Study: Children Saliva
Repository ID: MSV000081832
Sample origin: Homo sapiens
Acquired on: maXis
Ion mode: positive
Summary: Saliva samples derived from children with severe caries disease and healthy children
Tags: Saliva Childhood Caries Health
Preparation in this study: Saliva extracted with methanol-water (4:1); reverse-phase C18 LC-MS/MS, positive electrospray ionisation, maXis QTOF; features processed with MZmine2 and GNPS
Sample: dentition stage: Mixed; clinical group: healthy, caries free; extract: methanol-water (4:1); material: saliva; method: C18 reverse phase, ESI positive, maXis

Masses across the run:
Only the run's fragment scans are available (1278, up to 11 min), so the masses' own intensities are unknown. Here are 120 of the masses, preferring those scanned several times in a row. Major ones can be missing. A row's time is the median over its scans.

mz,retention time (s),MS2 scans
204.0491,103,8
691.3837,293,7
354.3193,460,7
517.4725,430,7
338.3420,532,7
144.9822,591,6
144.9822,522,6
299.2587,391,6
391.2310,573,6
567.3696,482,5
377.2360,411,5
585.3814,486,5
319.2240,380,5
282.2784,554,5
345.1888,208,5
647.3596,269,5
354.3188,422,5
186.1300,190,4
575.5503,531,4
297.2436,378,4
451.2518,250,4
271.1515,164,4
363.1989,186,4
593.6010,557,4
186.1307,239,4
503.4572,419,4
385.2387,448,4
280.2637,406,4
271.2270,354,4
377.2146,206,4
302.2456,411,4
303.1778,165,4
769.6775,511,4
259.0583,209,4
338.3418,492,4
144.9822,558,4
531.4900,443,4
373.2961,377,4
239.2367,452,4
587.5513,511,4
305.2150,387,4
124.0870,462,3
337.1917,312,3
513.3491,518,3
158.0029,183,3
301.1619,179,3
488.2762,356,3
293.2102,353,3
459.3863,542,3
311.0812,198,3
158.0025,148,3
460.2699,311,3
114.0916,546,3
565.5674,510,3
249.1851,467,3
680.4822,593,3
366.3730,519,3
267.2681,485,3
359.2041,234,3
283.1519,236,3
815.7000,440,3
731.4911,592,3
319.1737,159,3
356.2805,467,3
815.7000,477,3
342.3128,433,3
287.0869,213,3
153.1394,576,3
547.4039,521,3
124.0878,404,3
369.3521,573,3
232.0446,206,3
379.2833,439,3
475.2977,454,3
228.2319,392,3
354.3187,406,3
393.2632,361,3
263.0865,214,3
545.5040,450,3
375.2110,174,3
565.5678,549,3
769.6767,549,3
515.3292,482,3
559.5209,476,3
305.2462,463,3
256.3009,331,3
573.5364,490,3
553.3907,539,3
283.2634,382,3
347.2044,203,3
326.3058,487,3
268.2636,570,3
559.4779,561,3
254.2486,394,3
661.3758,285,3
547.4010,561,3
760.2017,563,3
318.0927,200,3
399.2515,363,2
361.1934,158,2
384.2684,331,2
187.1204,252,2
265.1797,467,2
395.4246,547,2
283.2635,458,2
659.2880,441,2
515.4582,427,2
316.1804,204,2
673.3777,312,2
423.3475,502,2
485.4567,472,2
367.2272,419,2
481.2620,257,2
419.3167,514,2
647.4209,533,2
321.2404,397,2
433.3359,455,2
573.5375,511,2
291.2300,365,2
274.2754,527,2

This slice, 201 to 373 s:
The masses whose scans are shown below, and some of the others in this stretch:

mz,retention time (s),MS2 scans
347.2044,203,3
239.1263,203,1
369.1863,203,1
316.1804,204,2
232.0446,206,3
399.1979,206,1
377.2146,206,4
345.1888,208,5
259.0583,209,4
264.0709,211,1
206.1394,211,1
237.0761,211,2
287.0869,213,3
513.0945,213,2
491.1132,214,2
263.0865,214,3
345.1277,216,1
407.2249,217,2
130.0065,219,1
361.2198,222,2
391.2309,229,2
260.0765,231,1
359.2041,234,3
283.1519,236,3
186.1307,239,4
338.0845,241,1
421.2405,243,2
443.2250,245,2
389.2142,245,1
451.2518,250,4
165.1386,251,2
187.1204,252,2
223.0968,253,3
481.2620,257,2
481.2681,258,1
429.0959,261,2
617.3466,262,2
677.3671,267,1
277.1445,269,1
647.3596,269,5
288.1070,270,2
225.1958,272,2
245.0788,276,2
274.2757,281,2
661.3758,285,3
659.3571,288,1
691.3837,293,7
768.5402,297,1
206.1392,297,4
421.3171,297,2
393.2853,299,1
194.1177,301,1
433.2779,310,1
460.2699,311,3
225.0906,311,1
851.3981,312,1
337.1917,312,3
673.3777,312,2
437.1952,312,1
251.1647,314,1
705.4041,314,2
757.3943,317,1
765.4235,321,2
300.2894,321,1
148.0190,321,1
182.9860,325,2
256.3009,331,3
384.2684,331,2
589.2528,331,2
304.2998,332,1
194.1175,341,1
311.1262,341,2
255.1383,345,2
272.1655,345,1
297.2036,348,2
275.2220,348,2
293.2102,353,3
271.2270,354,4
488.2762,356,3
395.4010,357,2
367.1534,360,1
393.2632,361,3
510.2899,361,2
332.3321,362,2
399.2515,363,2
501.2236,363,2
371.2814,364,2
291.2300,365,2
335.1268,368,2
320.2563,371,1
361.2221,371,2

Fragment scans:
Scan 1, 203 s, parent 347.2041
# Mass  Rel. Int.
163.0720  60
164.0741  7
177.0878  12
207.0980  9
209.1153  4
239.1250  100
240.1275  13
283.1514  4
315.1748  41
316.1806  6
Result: [M+H]+ of C13H26N6O5; best candidate, uncertain: COCNc1nc(N(COC)COC)nc(N(COC)COC)n1. Confidence 0.68. Class: Triazines.
Annotated peaks:
- 207.0980 C7H15N2O5+
- 239.1250 C11H17N3O3+•
- 283.1514 C11H19N6O3+
Chance of each structure for C13H26N6O5 [M+H]+:
- 0.68 COCNc1nc(N(COC)COC)nc(N(COC)COC)n1
- 0.32 none of these

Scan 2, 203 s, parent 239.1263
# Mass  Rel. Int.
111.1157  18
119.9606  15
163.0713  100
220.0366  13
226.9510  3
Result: Ion formula probably C11H20NaO4+. A better scan would help confirm this.

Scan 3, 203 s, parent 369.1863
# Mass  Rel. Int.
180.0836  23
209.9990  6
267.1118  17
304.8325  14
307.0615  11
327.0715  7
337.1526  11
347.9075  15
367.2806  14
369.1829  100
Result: Comes out with scan 1, and the two masses fit one molecule, C13H26N6O5, as [M+H]+ there and [M+Na]+ here. The ion is then C13H26N6NaO5+.

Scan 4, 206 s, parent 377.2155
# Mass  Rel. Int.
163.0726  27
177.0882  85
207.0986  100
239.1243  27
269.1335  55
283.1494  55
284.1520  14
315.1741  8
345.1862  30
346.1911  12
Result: [M+H]+ of C14H28N6O6; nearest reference O(C)CN(COC)c1nc(N(CO)COC)nc(N(COC)COC)n1, or a close isomer.
Annotated peaks:
- 163.0726 C6H7N6+
- 177.0882 C7H9N6+
- 239.1243 C8H19N2O6+
- 283.1494 C11H19N6O3+

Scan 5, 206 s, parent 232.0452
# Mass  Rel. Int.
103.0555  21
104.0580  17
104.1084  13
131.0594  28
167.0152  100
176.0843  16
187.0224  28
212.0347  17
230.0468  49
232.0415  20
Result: Composition C9H11FNO3S+; not identified further. Confidence 0.97. Class: Benzene and substituted derivatives. A better scan would help confirm this.
Annotated peaks:
- 103.0555 C5H8FO+
- 167.0152 C8H7O2S+ (loss of CH4FNO)
- 187.0224 C8H8FO2S+ (loss of CH3NO)
- 232.0415 C9H11FNO3S+ precursor

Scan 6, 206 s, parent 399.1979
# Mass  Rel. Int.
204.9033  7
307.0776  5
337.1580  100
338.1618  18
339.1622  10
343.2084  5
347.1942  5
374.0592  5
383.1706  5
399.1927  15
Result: Comes out with scan 4, and the two masses fit one molecule, C14H28N6O6, as [M+H]+ there and [M+Na]+ here. Tentatively COCN(CO)c1nc(N(COC)COC)nc(N(COC)COC)n1 or a related isomer (C14H28N6O6, [M+Na]+). Confidence 0.51.
Annotated peaks:
- 337.1580 C12H22N6NaO4+ (loss of C2H6O2)
- 347.1942 C14H27N4O6+ (loss of HN2Na)
- 399.1927 C14H28N6NaO6+ precursor
Chance of each structure for C14H28N6O6 [M+Na]+:
- 0.45 COCN(CO)c1nc(N(COC)COC)nc(N(COC)COC)n1
- 0.55 none of these

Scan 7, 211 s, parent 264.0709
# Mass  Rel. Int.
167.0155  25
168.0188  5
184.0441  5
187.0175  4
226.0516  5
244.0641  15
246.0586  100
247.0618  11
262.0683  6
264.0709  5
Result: Ion formula probably C10H15FNO4S+. Another ion of the same compound would help confirm this. Confidence 0.73.
Annotated peaks:
- 167.0155 C8H7O2S+
- 184.0441 C5H11FNO3S+ (loss of C5H4O)
- 226.0516 C10H12NO3S+
- 244.0641 C10H14NO4S+ (loss of HF)
- 246.0586 C10H13FNO3S+ (loss of H2O)

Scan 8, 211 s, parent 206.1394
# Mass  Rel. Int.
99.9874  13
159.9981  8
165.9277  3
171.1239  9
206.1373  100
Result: Ion formula probably C9H20NO4+. A better scan would help confirm this.

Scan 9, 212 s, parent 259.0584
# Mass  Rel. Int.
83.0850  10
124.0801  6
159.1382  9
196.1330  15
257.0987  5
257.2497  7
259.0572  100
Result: Ion formula probably C12H12NaO5+. Another ion of the same compound would help confirm this.

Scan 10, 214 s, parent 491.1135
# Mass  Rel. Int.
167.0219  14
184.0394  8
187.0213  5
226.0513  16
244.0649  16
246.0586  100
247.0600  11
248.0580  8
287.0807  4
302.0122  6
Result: Composition C20H25F2N2O6S2+; not identified further. Confidence 0.95. Class: Benzene and substituted derivatives.

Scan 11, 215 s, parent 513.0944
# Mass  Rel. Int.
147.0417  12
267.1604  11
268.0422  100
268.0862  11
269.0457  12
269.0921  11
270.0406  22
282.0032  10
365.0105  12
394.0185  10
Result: [2M+Na]+ of C10H12FNO3S; best candidate, uncertain: 4-(2-acetamidoethyl)benzenesulfonyl fluoride, CC(=O)NCCc1ccc(S(=O)(=O)F)cc1. Another ion of the same compound would help confirm this. Confidence 0.69.

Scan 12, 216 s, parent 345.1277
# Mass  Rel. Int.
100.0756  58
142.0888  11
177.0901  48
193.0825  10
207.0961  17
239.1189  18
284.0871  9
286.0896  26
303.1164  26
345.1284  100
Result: Neutral losses: C2H2O to 303.1164. Ranked ion formulas (unconfirmed): C12H22N2NaO8+ 0.22.

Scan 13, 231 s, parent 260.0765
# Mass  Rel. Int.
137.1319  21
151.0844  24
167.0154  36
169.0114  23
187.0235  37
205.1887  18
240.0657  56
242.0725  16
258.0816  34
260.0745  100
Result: Neutral losses: C3H9NO2 to 169.0114.

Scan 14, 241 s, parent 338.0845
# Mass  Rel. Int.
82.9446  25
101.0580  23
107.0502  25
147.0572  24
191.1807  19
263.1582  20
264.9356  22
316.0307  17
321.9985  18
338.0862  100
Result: Fragments with one fitting formula: 107.0502 C7H7O+.

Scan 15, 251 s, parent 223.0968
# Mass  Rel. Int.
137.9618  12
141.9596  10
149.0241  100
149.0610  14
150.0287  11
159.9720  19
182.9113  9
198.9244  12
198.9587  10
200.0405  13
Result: C12H15O4+; most likely C12H14O4 as [M+H]+. No structure assigned. Confidence 0.96.
Annotated peaks:
- 149.0241 C8H5O3+ (loss of C4H10O)
Chance of each structure for C12H14O4 [M+H]+:
- 0.47 Monobutyl phthalate, CCCCOC(=O)c1ccccc1C(=O)O
- 0.21 Diethyl phthalate, CCOC(=O)c1ccccc1C(=O)OCC
- 0.32 none of these

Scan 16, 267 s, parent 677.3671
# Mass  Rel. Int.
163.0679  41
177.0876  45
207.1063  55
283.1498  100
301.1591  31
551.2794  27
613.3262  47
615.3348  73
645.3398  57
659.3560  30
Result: C34H46FN10O4+ fits the precursor's mass; [M+H]+ of C34H45FN10O4. Structure not assigned.
Annotated peaks:
- 613.3262 C33H41N8O4+ (loss of CH5FN2)
- 615.3348 C32H40FN10O2+ (loss of C2H6O2)
- 645.3398 C33H42FN10O3+ (loss of CH4O)
- 659.3560 C34H44FN10O3+ (loss of H2O)

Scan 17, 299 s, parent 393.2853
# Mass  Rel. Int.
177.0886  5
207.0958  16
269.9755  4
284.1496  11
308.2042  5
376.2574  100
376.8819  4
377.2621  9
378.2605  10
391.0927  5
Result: [M+NH4]+ of C21H33N3O3; best candidate, uncertain: CC(C)(C)C(=O)Nc1cc(NC(=O)C(C)(C)C)cc(NC(=O)C(C)(C)C)c1. Confidence 0.58. Class: Benzene and substituted derivatives. A better scan would help confirm this.
Annotated peaks:
- 376.2574 C21H34N3O3+ (loss of NH3)
Chance of each structure for C21H33N3O3 [M+NH4]+:
- 0.58 CC(C)(C)C(=O)Nc1cc(NC(=O)C(C)(C)C)cc(NC(=O)C(C)(C)C)c1
- 0.04 N-[3,5-bis(2-methylbutanoylamino)phenyl]-2-methylbutanamide, CCC(C)C(=O)Nc1cc(NC(=O)C(C)CC)cc(NC(=O)C(C)CC)c1
- 0.38 none of these

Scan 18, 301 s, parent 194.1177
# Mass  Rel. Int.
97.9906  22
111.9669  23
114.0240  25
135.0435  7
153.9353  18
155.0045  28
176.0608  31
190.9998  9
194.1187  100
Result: Ion formula probably C11H16NO2+.

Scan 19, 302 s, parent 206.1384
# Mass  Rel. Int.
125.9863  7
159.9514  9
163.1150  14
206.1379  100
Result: Ion formula probably C9H20NO4+. A better scan would help confirm this.

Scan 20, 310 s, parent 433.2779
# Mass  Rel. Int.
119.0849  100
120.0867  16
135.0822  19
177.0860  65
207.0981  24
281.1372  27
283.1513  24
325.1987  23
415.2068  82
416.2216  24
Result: Fragments with one fitting formula: 119.0849 C9H11+.

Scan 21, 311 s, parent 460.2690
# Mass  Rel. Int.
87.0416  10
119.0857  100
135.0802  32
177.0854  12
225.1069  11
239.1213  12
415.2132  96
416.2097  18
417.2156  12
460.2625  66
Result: Fragments with one fitting formula: 119.0857 C9H11+.

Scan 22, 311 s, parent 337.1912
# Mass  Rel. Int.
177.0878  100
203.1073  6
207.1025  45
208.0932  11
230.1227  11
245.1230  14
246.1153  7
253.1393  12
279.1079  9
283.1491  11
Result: Ion formula probably C21H25N2O2+. A better scan would help confirm this. Much of the strong signal is not assigned to this ion.

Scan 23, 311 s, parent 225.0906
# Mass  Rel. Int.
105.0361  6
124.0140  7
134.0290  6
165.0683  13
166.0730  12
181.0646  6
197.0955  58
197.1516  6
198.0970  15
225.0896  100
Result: C15H13O2+; most likely C15H12O2 as [M+H]+. No structure assigned. Confidence 0.72.
Annotated peaks:
- 181.0646 C13H9O+ (loss of C2H4O)
- 197.0955 C14H13O+ (loss of CO)
- 225.0896 C15H13O2+ precursor
Chance of each structure:
- 0.09 Fenoprofen, CC(C(=O)O)c1cccc(Oc2ccccc2)c1 as [M+H-H2O]+
- 0.03 4-(6-methoxynaphthalen-2-yl)but-3-ynal, COc1ccc2cc(C#CCC=O)ccc2c1 as [M+H]+
- 0.88 none of these

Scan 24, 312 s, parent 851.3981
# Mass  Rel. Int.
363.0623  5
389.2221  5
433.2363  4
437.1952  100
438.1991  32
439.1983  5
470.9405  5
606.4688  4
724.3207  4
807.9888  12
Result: Ion formula probably C48H60NaO12+. A better scan would help confirm this. Confidence 0.77.
Annotated peaks:
- 363.0623 C22H12NaO4+

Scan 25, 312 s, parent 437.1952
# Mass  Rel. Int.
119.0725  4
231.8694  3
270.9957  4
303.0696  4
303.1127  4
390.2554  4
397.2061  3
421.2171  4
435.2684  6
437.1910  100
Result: Ion formula probably C24H30NaO6+. Another ion of the same compound would help confirm this.

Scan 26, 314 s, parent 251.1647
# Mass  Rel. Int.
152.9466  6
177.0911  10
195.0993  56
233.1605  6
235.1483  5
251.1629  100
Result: Composition C15H23O3+; not identified further. A better scan would help confirm this.

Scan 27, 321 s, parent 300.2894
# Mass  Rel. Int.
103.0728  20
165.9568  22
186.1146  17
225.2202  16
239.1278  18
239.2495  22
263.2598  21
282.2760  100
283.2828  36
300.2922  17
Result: C18H38NO2+; most likely C18H37NO2 as [M+H]+. No structure assigned. Much of the strong signal is not assigned to this ion.

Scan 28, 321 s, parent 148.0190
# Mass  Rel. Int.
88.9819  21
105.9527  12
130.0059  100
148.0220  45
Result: Likely inorganic or metal-containing ion. A better scan would help confirm this. Confidence 0.61.

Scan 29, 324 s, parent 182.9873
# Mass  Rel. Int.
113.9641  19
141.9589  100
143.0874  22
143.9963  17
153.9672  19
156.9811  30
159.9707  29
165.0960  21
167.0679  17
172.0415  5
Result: Ion formula probably C9H4NaOS+. Much of the strong signal is not assigned to this ion.

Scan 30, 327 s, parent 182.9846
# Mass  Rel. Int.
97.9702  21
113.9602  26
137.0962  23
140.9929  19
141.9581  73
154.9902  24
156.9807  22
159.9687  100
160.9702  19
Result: Likely inorganic or metal-containing ion. Confidence 0.80.

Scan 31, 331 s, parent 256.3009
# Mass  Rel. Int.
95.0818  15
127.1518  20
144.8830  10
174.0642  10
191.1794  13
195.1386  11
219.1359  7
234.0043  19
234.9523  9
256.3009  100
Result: Ion formula probably C17H38N+. A better scan would help confirm this.

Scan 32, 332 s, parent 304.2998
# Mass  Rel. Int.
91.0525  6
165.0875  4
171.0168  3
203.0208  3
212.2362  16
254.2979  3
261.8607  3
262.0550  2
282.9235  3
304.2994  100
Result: Composition C21H38N+; not identified further.

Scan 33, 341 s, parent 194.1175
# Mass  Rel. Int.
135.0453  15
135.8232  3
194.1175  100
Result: Ion formula probably C11H16NO2+. A better scan would help confirm this.

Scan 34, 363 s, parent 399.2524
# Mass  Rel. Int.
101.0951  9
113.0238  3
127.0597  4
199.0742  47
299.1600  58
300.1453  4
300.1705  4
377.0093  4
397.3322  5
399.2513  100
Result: [M+H]+ of C18H39O7P: Tri(butoxyethyl)phosphate, CCCCOCCOP(=O)(OCCOCCCC)OCCOCCCC. Confidence 0.90. Class: Organic phosphoric acids and derivatives.
Annotated peaks:
- 101.0951 C6H13O+ from *CCOCCCC
- 113.0238 C5H5O3+
- 299.1600 C12H28O6P+ from *OP(=O)(OCCOCCCC)OCCOCCCC
- 399.2513 C18H40O7P+ precursor
Chance of each structure for C18H39O7P [M+H]+:
- 0.90 Tri(butoxyethyl)phosphate, CCCCOCCOP(=O)(OCCOCCCC)OCCOCCCC
- 0.10 none of these

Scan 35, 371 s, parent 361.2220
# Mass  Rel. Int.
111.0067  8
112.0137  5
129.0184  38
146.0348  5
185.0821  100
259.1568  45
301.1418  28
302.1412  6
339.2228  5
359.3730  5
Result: Composition C18H33O7+; not identified further. A better scan would help confirm this.

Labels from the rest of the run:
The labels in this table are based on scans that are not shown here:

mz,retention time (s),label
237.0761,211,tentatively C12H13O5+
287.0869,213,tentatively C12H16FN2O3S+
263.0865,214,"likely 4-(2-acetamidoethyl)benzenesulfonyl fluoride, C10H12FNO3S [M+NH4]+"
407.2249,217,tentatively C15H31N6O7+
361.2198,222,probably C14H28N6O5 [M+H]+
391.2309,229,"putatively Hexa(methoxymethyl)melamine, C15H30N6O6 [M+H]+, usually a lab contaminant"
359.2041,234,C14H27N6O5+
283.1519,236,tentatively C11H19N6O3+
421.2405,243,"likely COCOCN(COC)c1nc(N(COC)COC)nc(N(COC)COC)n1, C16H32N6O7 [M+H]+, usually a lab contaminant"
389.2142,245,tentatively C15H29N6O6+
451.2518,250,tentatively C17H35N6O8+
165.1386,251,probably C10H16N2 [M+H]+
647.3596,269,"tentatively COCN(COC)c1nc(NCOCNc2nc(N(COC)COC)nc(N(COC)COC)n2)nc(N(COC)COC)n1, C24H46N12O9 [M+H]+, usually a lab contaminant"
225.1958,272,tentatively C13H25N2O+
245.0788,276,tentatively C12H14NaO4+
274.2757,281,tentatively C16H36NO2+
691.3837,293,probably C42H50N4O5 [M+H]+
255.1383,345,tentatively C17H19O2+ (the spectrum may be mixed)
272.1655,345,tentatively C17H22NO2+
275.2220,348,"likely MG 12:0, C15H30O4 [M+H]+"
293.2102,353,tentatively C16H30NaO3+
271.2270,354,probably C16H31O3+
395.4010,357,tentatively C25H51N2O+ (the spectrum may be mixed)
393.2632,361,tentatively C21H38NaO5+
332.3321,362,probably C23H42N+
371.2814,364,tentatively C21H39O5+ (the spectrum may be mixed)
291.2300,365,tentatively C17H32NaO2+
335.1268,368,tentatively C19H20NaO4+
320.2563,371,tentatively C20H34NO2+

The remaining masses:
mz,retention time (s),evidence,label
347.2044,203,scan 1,"tentatively COCNc1nc(N(COC)COC)nc(N(COC)COC)n1, C13H26N6O5 [M+H]+, usually a lab contaminant"
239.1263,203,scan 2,tentatively C11H20NaO4+
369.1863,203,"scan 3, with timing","probably [M+Na]+ of the molecule that gives 347.2044 (tentatively COCNc1nc(N(COC)COC)nc(N(COC)COC)n1), usually a lab contaminant"
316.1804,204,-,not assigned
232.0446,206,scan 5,probably C9H11FNO3S+
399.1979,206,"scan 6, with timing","probably [M+Na]+ of the molecule that gives 377.2146 (tentatively COCN(CO)c1nc(N(COC)COC)nc(N(COC)COC)n1 or an isomer), usually a lab contaminant"
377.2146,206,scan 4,"tentatively COCN(CO)c1nc(N(COC)COC)nc(N(COC)COC)n1 or an isomer, C14H28N6O6 [M+H]+, usually a lab contaminant"
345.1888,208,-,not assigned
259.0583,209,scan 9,tentatively C12H12NaO5+
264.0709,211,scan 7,tentatively C10H15FNO4S+
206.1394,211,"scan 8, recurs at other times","tentatively C9H20NO4+ (perhaps background, or a peak's tail)"
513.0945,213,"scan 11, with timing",probably [2M+Na]+ of the molecule that gives 263.0865 (likely 4-(2-acetamidoethyl)benzenesulfonyl fluoride)
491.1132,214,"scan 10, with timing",probably [2M+H]+ of the molecule that gives 263.0865 (likely 4-(2-acetamidoethyl)benzenesulfonyl fluoride)
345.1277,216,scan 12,not assigned
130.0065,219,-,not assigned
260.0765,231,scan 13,not assigned
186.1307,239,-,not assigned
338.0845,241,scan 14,not assigned
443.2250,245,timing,"probably [M+Na]+ of the molecule that gives 421.2405 (likely COCOCN(COC)c1nc(N(COC)COC)nc(N(COC)COC)n1), usually a lab contaminant"
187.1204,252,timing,probably [M+Na]+ of the molecule that gives 165.1386 (C10H16N2)
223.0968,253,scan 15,probably C12H14O4 [M+H]+
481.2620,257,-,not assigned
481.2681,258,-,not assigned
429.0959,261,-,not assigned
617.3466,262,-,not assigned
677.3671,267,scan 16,probably C34H45FN10O4 [M+H]+
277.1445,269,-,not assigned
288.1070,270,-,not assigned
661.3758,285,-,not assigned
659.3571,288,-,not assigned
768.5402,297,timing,"probably [2M+NH4]+ of the molecule that gives 393.2853 (C21H33N3O3), usually a lab contaminant"
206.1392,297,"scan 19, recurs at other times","tentatively C9H20NO4+ (perhaps background, or a peak's tail)"
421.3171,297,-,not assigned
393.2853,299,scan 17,"tentatively CC(C)(C)C(=O)Nc1cc(NC(=O)C(C)(C)C)cc(NC(=O)C(C)(C)C)c1, C21H33N3O3 [M+NH4]+, usually a lab contaminant"
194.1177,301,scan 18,tentatively C11H16NO2+
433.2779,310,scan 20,not assigned
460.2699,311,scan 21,not assigned
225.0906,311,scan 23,probably C15H12O2 [M+H]+
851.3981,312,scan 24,tentatively C48H60NaO12+
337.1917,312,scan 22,tentatively C21H25N2O2+ (the spectrum may be mixed)
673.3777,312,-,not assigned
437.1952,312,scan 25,tentatively C24H30NaO6+
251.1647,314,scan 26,probably C15H23O3+
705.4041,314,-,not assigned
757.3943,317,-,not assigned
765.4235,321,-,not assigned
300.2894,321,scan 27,probably C18H37NO2 [M+H]+ (the spectrum may be mixed)
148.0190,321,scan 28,probably an inorganic or metal-containing ion
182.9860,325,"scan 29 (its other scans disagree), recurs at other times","tentatively C9H4NaOS+ (the spectrum may be mixed) (perhaps background, or a peak's tail)"
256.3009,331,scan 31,tentatively C17H38N+
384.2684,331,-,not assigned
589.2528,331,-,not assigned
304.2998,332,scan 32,probably C21H38N+
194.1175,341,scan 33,tentatively C11H16NO2+
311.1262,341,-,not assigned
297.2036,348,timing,probably [M+Na]+ of the molecule that gives 275.2220 (likely MG 12:0)
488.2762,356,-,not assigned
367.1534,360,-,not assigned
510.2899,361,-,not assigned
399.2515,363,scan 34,"Tri(butoxyethyl)phosphate, C18H39O7P [M+H]+, usually a lab contaminant"
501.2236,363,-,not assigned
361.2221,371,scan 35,probably C18H33O7+

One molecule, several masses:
- At 203 s, 2 masses probably come from one molecule, tentatively COCNc1nc(N(COC)COC)nc(N(COC)COC)n1 (C13H26N6O5), usually a lab contaminant: 347.2044 [M+H]+ and 369.1863 [M+Na]+.
- At 206 s, 2 masses probably come from one molecule, tentatively COCN(CO)c1nc(N(COC)COC)nc(N(COC)COC)n1 or an isomer (C14H28N6O6), usually a lab contaminant: 377.2146 [M+H]+ and 399.1979 [M+Na]+.
- At 214 s, 3 masses probably come from one molecule, likely 4-(2-acetamidoethyl)benzenesulfonyl fluoride (C10H12FNO3S): 263.0865 [M+NH4]+, 491.1132 [2M+H]+ and 513.0945 [2M+Na]+.
- At 243 s, 2 masses probably come from one molecule, likely COCOCN(COC)c1nc(N(COC)COC)nc(N(COC)COC)n1 (C16H32N6O7), usually a lab contaminant: 421.2405 [M+H]+ and 443.2250 [M+Na]+.
- At 251 s, 2 masses probably come from one molecule, C10H16N2: 165.1386 [M+H]+ and 187.1204 [M+Na]+.
- At 299 s, 2 masses probably come from one molecule, tentatively CC(C)(C)C(=O)Nc1cc(NC(=O)C(C)(C)C)cc(NC(=O)C(C)(C)C)c1 (C21H33N3O3), usually a lab contaminant: 393.2853 [M+NH4]+ and 768.5402 [2M+NH4]+.
- At 348 s, 2 masses probably come from one molecule, likely MG 12:0 (C15H30O4): 275.2220 [M+H]+ and 297.2036 [M+Na]+.